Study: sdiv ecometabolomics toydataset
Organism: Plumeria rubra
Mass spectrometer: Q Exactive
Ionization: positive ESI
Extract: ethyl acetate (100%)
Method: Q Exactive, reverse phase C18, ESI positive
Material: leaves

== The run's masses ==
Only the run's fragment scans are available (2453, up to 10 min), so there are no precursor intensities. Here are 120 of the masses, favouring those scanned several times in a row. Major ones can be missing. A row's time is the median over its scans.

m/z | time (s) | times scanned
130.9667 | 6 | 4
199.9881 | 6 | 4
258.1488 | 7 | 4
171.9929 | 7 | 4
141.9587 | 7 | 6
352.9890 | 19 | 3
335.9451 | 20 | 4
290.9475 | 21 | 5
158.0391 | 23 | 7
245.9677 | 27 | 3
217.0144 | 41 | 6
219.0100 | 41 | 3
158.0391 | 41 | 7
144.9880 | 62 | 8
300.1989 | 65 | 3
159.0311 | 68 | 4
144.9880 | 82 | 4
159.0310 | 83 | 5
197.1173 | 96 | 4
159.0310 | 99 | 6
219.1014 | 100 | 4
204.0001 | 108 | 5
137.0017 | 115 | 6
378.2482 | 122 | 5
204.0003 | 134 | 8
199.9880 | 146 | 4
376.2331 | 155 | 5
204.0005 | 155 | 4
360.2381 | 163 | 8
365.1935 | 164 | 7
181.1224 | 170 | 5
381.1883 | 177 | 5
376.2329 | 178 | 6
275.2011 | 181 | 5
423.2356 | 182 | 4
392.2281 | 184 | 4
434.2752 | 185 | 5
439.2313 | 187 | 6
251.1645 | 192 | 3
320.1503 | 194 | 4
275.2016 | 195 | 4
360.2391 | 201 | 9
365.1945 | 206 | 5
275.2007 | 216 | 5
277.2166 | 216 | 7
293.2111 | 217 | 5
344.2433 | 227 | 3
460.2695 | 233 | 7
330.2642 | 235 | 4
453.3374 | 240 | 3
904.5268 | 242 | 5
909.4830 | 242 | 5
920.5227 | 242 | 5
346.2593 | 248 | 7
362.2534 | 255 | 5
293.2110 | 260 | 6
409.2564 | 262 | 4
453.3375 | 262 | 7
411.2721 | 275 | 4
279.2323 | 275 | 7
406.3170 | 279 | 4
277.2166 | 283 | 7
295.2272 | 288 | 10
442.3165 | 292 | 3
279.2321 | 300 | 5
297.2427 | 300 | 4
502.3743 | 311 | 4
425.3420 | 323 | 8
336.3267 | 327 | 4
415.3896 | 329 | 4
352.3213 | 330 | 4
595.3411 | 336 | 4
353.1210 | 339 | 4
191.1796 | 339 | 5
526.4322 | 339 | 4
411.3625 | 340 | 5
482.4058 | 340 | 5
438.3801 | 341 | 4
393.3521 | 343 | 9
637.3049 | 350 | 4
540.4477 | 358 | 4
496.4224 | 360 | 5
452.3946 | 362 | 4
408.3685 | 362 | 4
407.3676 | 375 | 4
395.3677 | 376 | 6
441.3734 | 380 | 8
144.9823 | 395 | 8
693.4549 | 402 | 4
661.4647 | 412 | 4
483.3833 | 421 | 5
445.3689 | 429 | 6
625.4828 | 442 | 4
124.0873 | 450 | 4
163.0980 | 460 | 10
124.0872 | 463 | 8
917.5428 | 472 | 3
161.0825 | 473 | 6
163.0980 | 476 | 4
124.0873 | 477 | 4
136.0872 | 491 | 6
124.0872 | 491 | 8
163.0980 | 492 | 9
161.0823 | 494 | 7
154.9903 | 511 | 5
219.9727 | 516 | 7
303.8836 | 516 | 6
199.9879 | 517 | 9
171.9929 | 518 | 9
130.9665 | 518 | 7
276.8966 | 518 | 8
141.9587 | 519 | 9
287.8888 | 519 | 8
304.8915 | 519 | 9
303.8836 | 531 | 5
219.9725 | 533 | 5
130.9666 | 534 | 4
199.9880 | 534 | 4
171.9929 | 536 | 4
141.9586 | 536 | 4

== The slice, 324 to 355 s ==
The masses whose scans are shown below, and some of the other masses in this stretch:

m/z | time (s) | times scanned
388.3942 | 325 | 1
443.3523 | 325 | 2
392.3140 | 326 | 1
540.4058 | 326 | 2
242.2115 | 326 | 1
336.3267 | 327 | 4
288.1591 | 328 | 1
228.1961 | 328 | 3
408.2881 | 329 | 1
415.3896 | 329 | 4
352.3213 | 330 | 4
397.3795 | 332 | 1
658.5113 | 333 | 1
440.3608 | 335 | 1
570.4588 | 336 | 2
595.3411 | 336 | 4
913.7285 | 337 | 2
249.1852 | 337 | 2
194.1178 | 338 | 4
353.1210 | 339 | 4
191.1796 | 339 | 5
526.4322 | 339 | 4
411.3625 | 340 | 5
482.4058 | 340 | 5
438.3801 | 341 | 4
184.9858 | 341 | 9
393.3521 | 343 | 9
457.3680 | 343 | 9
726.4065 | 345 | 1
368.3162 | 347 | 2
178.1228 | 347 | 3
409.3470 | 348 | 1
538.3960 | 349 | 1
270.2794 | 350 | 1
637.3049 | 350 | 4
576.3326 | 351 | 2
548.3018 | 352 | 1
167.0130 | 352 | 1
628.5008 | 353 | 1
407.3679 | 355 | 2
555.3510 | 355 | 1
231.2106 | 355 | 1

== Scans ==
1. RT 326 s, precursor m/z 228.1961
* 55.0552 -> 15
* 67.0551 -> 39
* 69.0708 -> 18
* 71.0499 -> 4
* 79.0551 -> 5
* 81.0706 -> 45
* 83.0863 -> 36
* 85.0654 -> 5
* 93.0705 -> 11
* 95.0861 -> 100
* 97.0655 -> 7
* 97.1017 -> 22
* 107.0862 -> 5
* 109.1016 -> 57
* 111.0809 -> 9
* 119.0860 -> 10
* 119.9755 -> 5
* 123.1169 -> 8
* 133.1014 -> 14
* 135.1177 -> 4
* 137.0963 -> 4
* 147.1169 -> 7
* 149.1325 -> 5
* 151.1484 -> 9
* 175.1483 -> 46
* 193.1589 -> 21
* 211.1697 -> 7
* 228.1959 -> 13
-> Composition C13H26NO2+; not identified further. Likely class: Fatty Acyls.
Fragment ions: 228.1959: precursor | 211.1697: C13H23O2+ | 193.1589: C13H21O+ | 175.1483: C13H19+ | 151.1484: C11H19+ | 149.1325: C11H17+ | 147.1169: C11H15+ | 135.1177: C10H15+ | 133.1014: C10H13+ | 123.1169: C9H15+ | 119.0860: C9H11+ | 111.0809: C7H11O+ | 109.1016: C8H13+ | 107.0862: C8H11+ | 97.1017: C7H13+ | 97.0655: C6H9O+ | 95.0861: C7H11+ | 93.0705: C7H9+ | 85.0654: C5H9O+ | 83.0863: C6H11+ | 81.0706: C6H9+ | 79.0551: C6H7+ | 71.0499: C4H7O+ | 69.0708: C5H9+ | 67.0551: C5H7+ | 55.0552: C4H7+

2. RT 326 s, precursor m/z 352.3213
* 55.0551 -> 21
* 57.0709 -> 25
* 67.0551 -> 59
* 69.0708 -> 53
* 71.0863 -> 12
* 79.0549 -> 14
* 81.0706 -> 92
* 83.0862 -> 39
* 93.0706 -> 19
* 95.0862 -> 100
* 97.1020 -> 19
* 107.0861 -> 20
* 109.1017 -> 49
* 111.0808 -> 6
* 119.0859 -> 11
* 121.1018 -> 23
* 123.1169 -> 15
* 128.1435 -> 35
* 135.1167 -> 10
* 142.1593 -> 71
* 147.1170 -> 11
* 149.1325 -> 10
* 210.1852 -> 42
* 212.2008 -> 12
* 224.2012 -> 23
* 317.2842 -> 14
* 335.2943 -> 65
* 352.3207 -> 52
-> Composition C22H42NO2+; not identified further.
Fragment ions: 352.3207: precursor | 335.2943: C22H39O2+ | 317.2842: C22H37O+ | 224.2012: C14H26NO+ | 212.2008: C13H26NO+ | 210.1852: C13H24NO+ | 149.1325: C11H17+ | 147.1170: C11H15+ | 142.1593: C9H20N+ | 135.1167: C10H15+ | 128.1435: C8H18N+ | 123.1169: C9H15+ | 121.1018: C9H13+ | 119.0859: C9H11+ | 111.0808: C7H11O+ | 109.1017: C8H13+ | 107.0861: C8H11+ | 97.1020: C7H13+ | 95.0862: C7H11+ | 93.0706: C7H9+ | 83.0862: C6H11+ | 81.0706: C6H9+ | 79.0549: C6H7+ | 71.0863: C5H11+ | 69.0708: C5H9+ | 67.0551: C5H7+ | 57.0709: C4H9+ | 55.0551: C4H7+

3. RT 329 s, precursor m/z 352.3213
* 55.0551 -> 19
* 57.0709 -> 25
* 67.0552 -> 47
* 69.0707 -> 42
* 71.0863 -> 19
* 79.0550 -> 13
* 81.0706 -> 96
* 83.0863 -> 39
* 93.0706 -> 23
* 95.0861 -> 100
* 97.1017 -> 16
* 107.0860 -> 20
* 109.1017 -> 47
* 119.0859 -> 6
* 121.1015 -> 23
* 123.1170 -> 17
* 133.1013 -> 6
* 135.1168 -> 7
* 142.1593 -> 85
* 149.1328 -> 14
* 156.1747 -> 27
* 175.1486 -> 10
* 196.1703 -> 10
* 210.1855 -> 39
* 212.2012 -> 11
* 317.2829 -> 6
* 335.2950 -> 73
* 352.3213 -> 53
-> Composition C22H42NO2+; not identified further.
Fragment ions: 352.3213: precursor | 335.2950: C22H39O2+ | 317.2829: C22H37O+ | 212.2012: C13H26NO+ | 210.1855: C13H24NO+ | 196.1703: C12H22NO+ | 175.1486: C13H19+ | 156.1747: C10H22N+ | 149.1328: C11H17+ | 142.1593: C9H20N+ | 135.1168: C10H15+ | 133.1013: C10H13+ | 123.1170: C9H15+ | 121.1015: C9H13+ | 119.0859: C9H11+ | 109.1017: C8H13+ | 107.0860: C8H11+ | 97.1017: C7H13+ | 95.0861: C7H11+ | 93.0706: C7H9+ | 83.0863: C6H11+ | 81.0706: C6H9+ | 79.0550: C6H7+ | 71.0863: C5H11+ | 69.0707: C5H9+ | 67.0552: C5H7+ | 57.0709: C4H9+ | 55.0551: C4H7+

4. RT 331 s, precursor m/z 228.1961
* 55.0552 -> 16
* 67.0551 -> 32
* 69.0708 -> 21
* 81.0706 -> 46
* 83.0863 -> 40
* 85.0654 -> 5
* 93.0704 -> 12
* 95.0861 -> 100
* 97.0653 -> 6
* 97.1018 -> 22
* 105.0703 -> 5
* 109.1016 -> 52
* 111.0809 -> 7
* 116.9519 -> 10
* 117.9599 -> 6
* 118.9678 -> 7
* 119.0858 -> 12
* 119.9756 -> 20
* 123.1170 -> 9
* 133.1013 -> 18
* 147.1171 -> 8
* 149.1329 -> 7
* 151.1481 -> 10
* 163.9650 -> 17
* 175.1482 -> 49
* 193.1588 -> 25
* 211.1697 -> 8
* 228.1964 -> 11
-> Composition C13H26NO2+; not identified further. Likely class: Fatty Acyls.
Fragment ions: 228.1964: precursor | 211.1697: C13H23O2+ | 193.1588: C13H21O+ | 175.1482: C13H19+ | 151.1481: C11H19+ | 149.1329: C11H17+ | 147.1171: C11H15+ | 133.1013: C10H13+ | 123.1170: C9H15+ | 119.0858: C9H11+ | 111.0809: C7H11O+ | 109.1016: C8H13+ | 105.0703: C8H9+ | 97.1018: C7H13+ | 97.0653: C6H9O+ | 95.0861: C7H11+ | 93.0704: C7H9+ | 85.0654: C5H9O+ | 83.0863: C6H11+ | 81.0706: C6H9+ | 69.0708: C5H9+ | 67.0551: C5H7+ | 55.0552: C4H7+

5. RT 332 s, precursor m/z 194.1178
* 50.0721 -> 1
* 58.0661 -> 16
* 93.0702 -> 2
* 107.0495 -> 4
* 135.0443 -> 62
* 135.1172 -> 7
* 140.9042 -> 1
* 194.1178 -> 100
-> C11H16NO2+; most likely C11H16NO2 as [M]+. No structure assigned.
Candidates for C11H16NO2 [M]+, with the chance of each: (4-carboxyphenyl)methyl-trimethylazanium, C[N+](C)(C)Cc1ccc(C(=O)O)cc1 0.56 | (3-carboxyphenyl)methyl-trimethylazanium, C[N+](C)(C)Cc1cccc(C(=O)O)c1 0.06 | other 0.38
Fragment ions: 194.1178: precursor | 135.1172: C10H15+ | 135.0443: C8H7O2+ | 107.0495: C7H7O+ | 58.0661: C3H8N+

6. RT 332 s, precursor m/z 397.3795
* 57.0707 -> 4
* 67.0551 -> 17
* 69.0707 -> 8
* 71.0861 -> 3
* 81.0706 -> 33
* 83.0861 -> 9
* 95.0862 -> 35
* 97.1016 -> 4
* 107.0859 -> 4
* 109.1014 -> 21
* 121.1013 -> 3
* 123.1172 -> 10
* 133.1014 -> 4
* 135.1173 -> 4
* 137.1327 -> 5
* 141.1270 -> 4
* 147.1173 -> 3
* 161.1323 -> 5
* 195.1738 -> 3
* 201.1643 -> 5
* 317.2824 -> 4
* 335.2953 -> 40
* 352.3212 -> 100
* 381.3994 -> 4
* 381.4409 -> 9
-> Ion formula probably C24H49N2O2+. A better scan would help confirm this.
Fragment ions: 352.3212: C22H42NO2+ | 201.1643: C15H21+ | 161.1323: C12H17+ | 141.1270: C9H17O+ | 137.1327: C10H17+ | 135.1173: C10H15+ | 123.1172: C9H15+ | 109.1014: C8H13+ | 97.1016: C7H13+ | 95.0862: C7H11+ | 83.0861: C6H11+ | 81.0706: C6H9+ | 69.0707: C5H9+ | 67.0551: C5H7+ | 57.0707: C4H9+

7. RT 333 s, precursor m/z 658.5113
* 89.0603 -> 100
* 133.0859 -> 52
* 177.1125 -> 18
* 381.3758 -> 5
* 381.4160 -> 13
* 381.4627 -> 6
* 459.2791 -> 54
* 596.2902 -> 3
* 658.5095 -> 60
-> C33H72NO11+; most likely C33H68O11 as [M+NH4]+. No structure assigned. Likely class: Organooxygen compounds.
Candidates for C33H68O11 [M+NH4]+, with the chance of each: C13-Alcohol-10-ethoxylate, CCCCCCCCCCCCCOCCOCCOCCOCCOCCOCCOCCOCCOCCOCCO 0.23 | CCCCCCCCCCCC(C)OCCOCCOCCOCCOCCOCCOCCOCCOCCOCCO 0.20 | CC(C)CCCCCCCCCCOCCOCCOCCOCCOCCOCCOCCOCCOCCOCCO 0.05 | other 0.52
Fragment ions: 658.5095: precursor | 459.2791: C20H43O11+ | 177.1125: C8H17O4+ | 133.0859: C6H13O3+ | 89.0603: C4H9O2+

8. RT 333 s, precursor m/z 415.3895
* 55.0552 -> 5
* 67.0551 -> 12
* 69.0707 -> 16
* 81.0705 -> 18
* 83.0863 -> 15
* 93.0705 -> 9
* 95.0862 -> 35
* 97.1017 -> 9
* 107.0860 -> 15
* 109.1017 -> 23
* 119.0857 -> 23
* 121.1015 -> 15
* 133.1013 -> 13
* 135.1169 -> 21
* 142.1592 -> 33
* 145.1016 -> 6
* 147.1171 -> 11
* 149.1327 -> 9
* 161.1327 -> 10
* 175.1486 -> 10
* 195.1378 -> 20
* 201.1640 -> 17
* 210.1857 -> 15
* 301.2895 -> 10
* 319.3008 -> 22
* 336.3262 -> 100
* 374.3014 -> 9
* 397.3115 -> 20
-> Candidate ion formulas, none certain: C24H51N2O3+, score 0.47. Small ions: 161.1327 C12H17+, 149.1327 C11H17+, 147.1171 C11H15+, 145.1016 C11H13+, 142.1592 C9H20N+, 135.1169 C10H15+, 133.1013 C10H13+, 121.1015 C9H13+, 119.0857 C9H11+, 109.1017 C8H13+, 107.0860 C8H11+, 97.1017 C7H13+, 95.0862 C7H11+, 93.0705 C7H9+, 83.0863 C6H11+, 81.0705 C6H9+, 69.0707 C5H9+, 67.0551 C5H7+, 55.0552 C4H7+.

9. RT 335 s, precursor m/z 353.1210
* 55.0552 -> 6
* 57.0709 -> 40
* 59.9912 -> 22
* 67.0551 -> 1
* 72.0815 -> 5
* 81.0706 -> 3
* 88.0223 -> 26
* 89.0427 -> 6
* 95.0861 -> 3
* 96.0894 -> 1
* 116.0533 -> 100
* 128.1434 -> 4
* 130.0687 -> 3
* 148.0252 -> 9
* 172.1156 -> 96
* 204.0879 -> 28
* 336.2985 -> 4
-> Small ions: 57.0709 C4H9+, 55.0552 C4H7+.

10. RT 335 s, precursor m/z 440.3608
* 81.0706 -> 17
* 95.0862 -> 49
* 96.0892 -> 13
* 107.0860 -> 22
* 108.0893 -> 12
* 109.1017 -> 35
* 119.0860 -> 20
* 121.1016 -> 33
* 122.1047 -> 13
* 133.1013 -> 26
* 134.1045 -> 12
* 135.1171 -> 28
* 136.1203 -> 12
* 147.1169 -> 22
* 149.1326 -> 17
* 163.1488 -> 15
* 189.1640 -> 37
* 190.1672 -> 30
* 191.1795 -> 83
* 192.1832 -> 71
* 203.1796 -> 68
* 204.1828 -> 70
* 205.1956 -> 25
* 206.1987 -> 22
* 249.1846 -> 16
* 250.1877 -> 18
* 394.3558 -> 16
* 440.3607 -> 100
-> Composition C30H47O2+; not identified further. Likely class: Prenol lipids. The selected precursor is its M+1 isotope peak.

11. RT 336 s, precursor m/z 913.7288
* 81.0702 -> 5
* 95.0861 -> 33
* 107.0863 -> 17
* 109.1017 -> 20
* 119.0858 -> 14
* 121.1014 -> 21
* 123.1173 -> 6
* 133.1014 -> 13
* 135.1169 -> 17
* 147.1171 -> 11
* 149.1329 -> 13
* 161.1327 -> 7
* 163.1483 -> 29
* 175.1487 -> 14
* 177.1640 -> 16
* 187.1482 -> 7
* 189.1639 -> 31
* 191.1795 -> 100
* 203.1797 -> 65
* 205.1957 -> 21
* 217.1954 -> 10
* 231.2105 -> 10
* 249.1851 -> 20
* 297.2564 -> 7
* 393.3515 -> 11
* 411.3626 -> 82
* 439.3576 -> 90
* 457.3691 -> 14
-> Composition C60H97O6+; not identified further. A better scan would help confirm this.
Fragment ions: 457.3691: C30H49O3+ | 439.3576: C30H47O2+ | 411.3626: C29H47O+ | 393.3515: C29H45+ | 297.2564: C22H33+ | 249.1851: C16H25O2+ | 231.2105: C17H27+ | 217.1954: C16H25+ | 205.1957: C15H25+ | 203.1797: C15H23+ | 191.1795: C14H23+ | 189.1639: C14H21+ | 187.1482: C14H19+ | 177.1640: C13H21+ | 175.1487: C13H19+ | 163.1483: C12H19+ | 161.1327: C12H17+ | 149.1329: C11H17+ | 147.1171: C11H15+ | 135.1169: C10H15+ | 133.1014: C10H13+ | 123.1173: C9H15+ | 121.1014: C9H13+ | 119.0858: C9H11+ | 109.1017: C8H13+ | 107.0863: C8H11+ | 95.0861: C7H11+ | 81.0702: C6H9+

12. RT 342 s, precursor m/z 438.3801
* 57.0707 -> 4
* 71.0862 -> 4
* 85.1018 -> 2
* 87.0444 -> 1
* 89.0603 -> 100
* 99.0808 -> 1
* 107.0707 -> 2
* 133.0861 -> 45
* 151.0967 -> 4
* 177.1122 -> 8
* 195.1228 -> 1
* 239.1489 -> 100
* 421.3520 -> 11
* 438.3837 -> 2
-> C23H52NO6+; most likely C23H48O6 as [M+NH4]+. No structure assigned. Likely class: Organooxygen compounds.
Candidates for C23H48O6 [M+NH4]+, with the chance of each: 2-[2-[2-[2-(2-tridecoxyethoxy)ethoxy]ethoxy]ethoxy]ethanol, CCCCCCCCCCCCCOCCOCCOCCOCCOCCO 0.20 | CCCCCCCCCCCC(C)OCCOCCOCCOCCOCCO (in silico) 0.11 | other 0.69
Fragment ions: 438.3837: precursor | 421.3520: C23H49O6+ | 239.1489: C10H23O6+ | 151.0967: C6H15O4+ | 71.0862: C5H11+ | 57.0707: C4H9+

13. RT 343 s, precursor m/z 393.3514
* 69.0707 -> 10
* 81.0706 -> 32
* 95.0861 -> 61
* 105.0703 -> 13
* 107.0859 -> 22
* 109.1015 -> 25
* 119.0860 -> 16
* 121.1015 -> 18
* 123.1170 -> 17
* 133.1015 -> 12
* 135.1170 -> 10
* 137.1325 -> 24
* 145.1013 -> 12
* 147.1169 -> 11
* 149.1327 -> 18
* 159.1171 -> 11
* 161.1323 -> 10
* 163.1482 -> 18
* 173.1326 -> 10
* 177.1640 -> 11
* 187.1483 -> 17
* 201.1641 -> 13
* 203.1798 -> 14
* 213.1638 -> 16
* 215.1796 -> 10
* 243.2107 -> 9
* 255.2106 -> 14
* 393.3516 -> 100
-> Ion formula probably C29H45+.
Fragment ions: 393.3516: precursor | 255.2106: C19H27+ | 243.2107: C18H27+ | 215.1796: C16H23+ | 213.1638: C16H21+ | 203.1798: C15H23+ | 201.1641: C15H21+ | 187.1483: C14H19+ | 177.1640: C13H21+ | 173.1326: C13H17+ | 163.1482: C12H19+ | 161.1323: C12H17+ | 159.1171: C12H15+ | 149.1327: C11H17+ | 147.1169: C11H15+ | 145.1013: C11H13+ | 137.1325: C10H17+ | 135.1170: C10H15+ | 133.1015: C10H13+ | 123.1170: C9H15+ | 121.1015: C9H13+ | 119.0860: C9H11+ | 109.1015: C8H13+ | 107.0859: C8H11+ | 105.0703: C8H9+ | 95.0861: C7H11+ | 81.0706: C6H9+ | 69.0707: C5H9+

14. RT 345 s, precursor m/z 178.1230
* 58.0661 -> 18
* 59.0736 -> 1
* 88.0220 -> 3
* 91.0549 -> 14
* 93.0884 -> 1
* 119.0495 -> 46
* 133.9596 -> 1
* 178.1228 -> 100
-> Composition C11H16NO+; not identified further.
Candidates for C11H16NO [M]+, with the chance of each: (3-formylphenyl)methyl-trimethylazanium, C[N+](C)(C)Cc1cccc(C=O)c1 0.34 | (2-formylphenyl)methyl-trimethylazanium, C[N+](C)(C)Cc1ccccc1C=O 0.27 | trimethyl(phenacyl)azanium, C[N+](C)(C)CC(=O)c1ccccc1 0.16 | (4-formylphenyl)methyl-trimethylazanium, C[N+](C)(C)Cc1ccc(C=O)cc1 0.04 | other 0.19
Fragment ions: 178.1228: precursor | 119.0495: C8H7O+ | 91.0549: C7H7+ | 58.0661: C3H8N+

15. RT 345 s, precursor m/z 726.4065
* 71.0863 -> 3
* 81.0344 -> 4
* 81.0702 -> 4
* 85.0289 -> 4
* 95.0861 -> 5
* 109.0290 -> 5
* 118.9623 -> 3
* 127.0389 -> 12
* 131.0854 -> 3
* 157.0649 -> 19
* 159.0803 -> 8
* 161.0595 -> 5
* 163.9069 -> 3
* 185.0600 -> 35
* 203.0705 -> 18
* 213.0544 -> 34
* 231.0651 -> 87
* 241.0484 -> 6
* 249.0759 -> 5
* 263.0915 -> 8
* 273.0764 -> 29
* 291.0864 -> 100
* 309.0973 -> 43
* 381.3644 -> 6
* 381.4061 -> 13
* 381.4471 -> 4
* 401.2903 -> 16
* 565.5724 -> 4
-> Candidate ion formulas, none certain: C37H60NO13+, score 0.23. Small ions: 95.0861 C7H11+.

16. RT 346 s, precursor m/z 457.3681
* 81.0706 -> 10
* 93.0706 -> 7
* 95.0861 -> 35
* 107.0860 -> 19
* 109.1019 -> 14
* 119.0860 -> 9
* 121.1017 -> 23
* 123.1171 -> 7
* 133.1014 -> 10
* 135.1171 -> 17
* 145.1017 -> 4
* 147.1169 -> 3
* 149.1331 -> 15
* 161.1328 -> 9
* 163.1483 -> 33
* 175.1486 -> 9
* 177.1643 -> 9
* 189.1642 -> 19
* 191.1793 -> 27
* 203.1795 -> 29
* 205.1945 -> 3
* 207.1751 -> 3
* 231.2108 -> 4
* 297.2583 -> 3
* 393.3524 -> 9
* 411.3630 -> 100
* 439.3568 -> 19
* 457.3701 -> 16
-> C30H49O3+; most likely C30H48O3 as [M+H]+. No structure assigned. Likely class: Prenol lipids.
Fragment ions: 457.3701: precursor | 439.3568: C30H47O2+ | 411.3630: C29H47O+ | 393.3524: C29H45+ | 203.1795: C15H23+ | 191.1793: C14H23+ | 189.1642: C14H21+ | 177.1643: C13H21+ | 175.1486: C13H19+ | 163.1483: C12H19+ | 161.1328: C12H17+ | 149.1331: C11H17+ | 135.1171: C10H15+ | 133.1014: C10H13+ | 123.1171: C9H15+ | 121.1017: C9H13+ | 119.0860: C9H11+ | 109.1019: C8H13+ | 107.0860: C8H11+ | 95.0861: C7H11+ | 93.0706: C7H9+ | 81.0706: C6H9+

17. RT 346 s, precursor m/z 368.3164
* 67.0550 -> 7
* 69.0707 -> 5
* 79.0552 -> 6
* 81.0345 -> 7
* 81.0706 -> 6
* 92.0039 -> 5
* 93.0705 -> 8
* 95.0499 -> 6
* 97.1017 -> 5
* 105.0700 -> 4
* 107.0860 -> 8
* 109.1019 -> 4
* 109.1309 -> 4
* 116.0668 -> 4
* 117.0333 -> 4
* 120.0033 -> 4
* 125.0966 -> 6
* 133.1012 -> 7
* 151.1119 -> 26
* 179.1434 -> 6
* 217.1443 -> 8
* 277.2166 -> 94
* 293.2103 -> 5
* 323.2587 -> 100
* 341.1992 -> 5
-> Ion formula probably C22H42NO3+.
Candidates for C22H38O3 [M+NH4]+, with the chance of each: 13-(5-pentylfuran-2-yl)tridecanoic acid, CCCCCc1ccc(CCCCCCCCCCCCC(=O)O)o1 0.21 | 13-(3,4-dimethyl-5-propylfuran-2-yl)-tridecanoic acid, CCCc1oc(CCCCCCCCCCCCC(=O)O)c(C)c1C 0.05 | 3,4-Dimethyl-5-pentyl-2-furanundecanoic acid, CCCCCc1oc(CCCCCCCCCCC(=O)O)c(C)c1C 0.04 | other 0.70
Fragment ions: 323.2587: C20H35O3+ | 179.1434: C12H19O+ | 151.1119: C10H15O+ | 133.1012: C10H13+ | 125.0966: C8H13O+ | 107.0860: C8H11+ | 97.1017: C7H13+ | 95.0499: C6H7O+ | 93.0705: C7H9+ | 81.0706: C6H9+ | 81.0345: C5H5O+ | 79.0552: C6H7+ | 69.0707: C5H9+ | 67.0550: C5H7+

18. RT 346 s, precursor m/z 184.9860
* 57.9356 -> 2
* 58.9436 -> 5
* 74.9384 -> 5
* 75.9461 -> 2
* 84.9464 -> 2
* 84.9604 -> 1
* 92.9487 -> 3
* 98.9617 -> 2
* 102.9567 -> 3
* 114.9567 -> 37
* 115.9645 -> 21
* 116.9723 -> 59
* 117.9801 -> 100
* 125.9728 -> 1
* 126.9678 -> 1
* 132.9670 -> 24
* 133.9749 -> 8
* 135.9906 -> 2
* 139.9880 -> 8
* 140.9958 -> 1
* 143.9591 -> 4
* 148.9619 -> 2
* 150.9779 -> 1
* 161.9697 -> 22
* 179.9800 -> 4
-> Likely inorganic or metal-containing ion.

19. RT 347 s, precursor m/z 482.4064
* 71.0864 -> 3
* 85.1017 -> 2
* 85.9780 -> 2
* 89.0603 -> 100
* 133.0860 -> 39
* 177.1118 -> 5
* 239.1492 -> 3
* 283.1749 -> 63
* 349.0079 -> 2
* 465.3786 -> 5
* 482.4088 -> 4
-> C25H56NO7+; most likely C25H52O7 as [M+NH4]+. No structure assigned. Likely class: Organooxygen compounds.
Candidates for C25H52O7 [M+NH4]+, with the chance of each: CCCCCCCCCCCCCOCCOCCOCCOCCOCCOCCO 0.28 | CCCCCCCCCCCC(C)OCCOCCOCCOCCOCCOCCO (in silico) 0.06 | other 0.66
Fragment ions: 482.4088: precursor | 465.3786: C25H53O7+ | 283.1749: C12H27O7+

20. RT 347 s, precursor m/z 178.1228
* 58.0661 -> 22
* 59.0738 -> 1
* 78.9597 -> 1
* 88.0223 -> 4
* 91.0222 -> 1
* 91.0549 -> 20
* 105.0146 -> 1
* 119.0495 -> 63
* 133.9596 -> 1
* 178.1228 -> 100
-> Composition C11H16NO+; not identified further.
Candidates for C11H16NO [M]+, with the chance of each: (3-formylphenyl)methyl-trimethylazanium, C[N+](C)(C)Cc1cccc(C=O)c1 0.34 | (2-formylphenyl)methyl-trimethylazanium, C[N+](C)(C)Cc1ccccc1C=O 0.27 | trimethyl(phenacyl)azanium, C[N+](C)(C)CC(=O)c1ccccc1 0.16 | (4-formylphenyl)methyl-trimethylazanium, C[N+](C)(C)Cc1ccc(C=O)cc1 0.04 | other 0.19
Fragment ions: 178.1228: precursor | 119.0495: C8H7O+ | 91.0549: C7H7+ | 58.0661: C3H8N+

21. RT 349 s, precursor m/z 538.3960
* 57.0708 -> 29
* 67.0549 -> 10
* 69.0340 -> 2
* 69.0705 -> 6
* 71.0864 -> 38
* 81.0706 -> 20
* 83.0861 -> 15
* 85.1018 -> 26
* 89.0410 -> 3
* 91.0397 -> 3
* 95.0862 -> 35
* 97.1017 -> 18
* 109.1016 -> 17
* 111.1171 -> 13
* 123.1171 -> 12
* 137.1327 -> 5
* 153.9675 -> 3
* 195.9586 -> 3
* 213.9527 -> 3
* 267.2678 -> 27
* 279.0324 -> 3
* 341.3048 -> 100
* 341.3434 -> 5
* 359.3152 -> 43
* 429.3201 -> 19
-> Likely the lipid MGMG 18:0 (C27H52O9, [M+NH4]+).
Fragment ions: 429.3201: C24H45O6+ | 359.3152: C21H43O4+ | 341.3434: C22H45O2+ | 341.3048: C21H41O3+ | 267.2678: C18H35O+ | 137.1327: C10H17+ | 123.1171: C9H15+ | 111.1171: C8H15+ | 109.1016: C8H13+ | 97.1017: C7H13+ | 95.0862: C7H11+ | 85.1018: C6H13+ | 83.0861: C6H11+ | 81.0706: C6H9+ | 71.0864: C5H11+ | 69.0705: C5H9+ | 67.0549: C5H7+ | 57.0708: C4H9+

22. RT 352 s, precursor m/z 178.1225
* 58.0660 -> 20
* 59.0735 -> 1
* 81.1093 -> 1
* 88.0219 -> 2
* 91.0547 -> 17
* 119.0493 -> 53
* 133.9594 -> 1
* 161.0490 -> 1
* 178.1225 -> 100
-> Composition C11H16NO+; not identified further. Likely class: Benzene and substituted derivatives.
Candidates for C11H16NO [M]+, with the chance of each: (3-formylphenyl)methyl-trimethylazanium, C[N+](C)(C)Cc1cccc(C=O)c1 0.34 | (2-formylphenyl)methyl-trimethylazanium, C[N+](C)(C)Cc1ccccc1C=O 0.27 | trimethyl(phenacyl)azanium, C[N+](C)(C)CC(=O)c1ccccc1 0.16 | (4-formylphenyl)methyl-trimethylazanium, C[N+](C)(C)Cc1ccc(C=O)cc1 0.04 | other 0.19
Fragment ions: 178.1225: precursor | 119.0493: C8H7O+ | 91.0547: C7H7+ | 58.0660: C3H8N+

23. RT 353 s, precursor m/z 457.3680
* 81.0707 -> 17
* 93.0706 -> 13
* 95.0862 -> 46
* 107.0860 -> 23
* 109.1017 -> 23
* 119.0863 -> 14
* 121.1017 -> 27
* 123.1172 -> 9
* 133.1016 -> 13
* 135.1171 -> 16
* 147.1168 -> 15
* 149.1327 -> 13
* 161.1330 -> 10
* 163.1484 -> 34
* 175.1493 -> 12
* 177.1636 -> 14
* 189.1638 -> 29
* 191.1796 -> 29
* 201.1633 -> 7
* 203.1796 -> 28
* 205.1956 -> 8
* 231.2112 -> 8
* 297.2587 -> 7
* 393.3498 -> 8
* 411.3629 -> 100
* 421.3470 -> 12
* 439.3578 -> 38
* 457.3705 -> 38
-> C30H49O3+; most likely C30H48O3 as [M+H]+. No structure assigned.
Fragment ions: 457.3705: precursor | 439.3578: C30H47O2+ | 421.3470: C30H45O+ | 411.3629: C29H47O+ | 297.2587: C22H33+ | 231.2112: C17H27+ | 205.1956: C15H25+ | 203.1796: C15H23+ | 201.1633: C15H21+ | 191.1796: C14H23+ | 189.1638: C14H21+ | 177.1636: C13H21+ | 175.1493: C13H19+ | 163.1484: C12H19+ | 161.1330: C12H17+ | 149.1327: C11H17+ | 147.1168: C11H15+ | 135.1171: C10H15+ | 133.1016: C10H13+ | 123.1172: C9H15+ | 121.1017: C9H13+ | 119.0863: C9H11+ | 109.1017: C8H13+ | 107.0860: C8H11+ | 95.0862: C7H11+ | 93.0706: C7H9+ | 81.0707: C6H9+

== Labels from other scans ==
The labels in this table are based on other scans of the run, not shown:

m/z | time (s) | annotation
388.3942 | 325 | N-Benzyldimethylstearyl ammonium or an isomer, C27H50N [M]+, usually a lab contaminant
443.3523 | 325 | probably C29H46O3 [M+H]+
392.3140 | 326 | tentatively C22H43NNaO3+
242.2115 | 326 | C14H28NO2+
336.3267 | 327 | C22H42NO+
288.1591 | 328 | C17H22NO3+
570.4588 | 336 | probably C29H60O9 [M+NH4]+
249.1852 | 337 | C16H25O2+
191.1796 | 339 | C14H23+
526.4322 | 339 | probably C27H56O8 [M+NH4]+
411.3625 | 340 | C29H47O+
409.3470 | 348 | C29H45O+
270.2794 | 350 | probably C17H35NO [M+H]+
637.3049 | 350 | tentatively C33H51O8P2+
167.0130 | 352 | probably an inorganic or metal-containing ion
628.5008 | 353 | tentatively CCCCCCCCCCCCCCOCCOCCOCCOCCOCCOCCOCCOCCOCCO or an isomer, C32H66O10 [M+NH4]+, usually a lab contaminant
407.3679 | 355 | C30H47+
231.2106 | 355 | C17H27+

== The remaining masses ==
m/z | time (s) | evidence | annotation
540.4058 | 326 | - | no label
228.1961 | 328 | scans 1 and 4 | C13H26NO2+
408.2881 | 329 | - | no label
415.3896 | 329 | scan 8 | no label
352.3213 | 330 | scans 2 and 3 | C22H42NO2+
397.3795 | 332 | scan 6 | tentatively C24H49N2O2+
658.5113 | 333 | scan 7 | probably C33H68O11 [M+NH4]+
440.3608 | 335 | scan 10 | perhaps an isotope peak of C30H47O2+
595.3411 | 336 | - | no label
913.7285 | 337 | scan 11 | probably C60H97O6+
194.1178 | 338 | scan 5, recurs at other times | probably C11H16NO2 [M]+ (perhaps background, or a peak's tail)
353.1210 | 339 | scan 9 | no label
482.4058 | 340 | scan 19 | probably C25H52O7 [M+NH4]+
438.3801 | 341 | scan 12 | probably C23H48O6 [M+NH4]+
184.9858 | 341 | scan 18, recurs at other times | probably an inorganic or metal-containing ion (perhaps background, or a peak's tail)
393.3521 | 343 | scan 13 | tentatively C29H45+
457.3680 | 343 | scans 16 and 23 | probably C30H48O3 [M+H]+
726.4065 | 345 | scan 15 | no label
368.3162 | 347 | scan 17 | tentatively C22H42NO3+
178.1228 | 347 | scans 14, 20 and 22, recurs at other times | C11H16NO+ (perhaps background, or a peak's tail)
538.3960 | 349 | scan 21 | likely MGMG 18:0, C27H52O9 [M+NH4]+
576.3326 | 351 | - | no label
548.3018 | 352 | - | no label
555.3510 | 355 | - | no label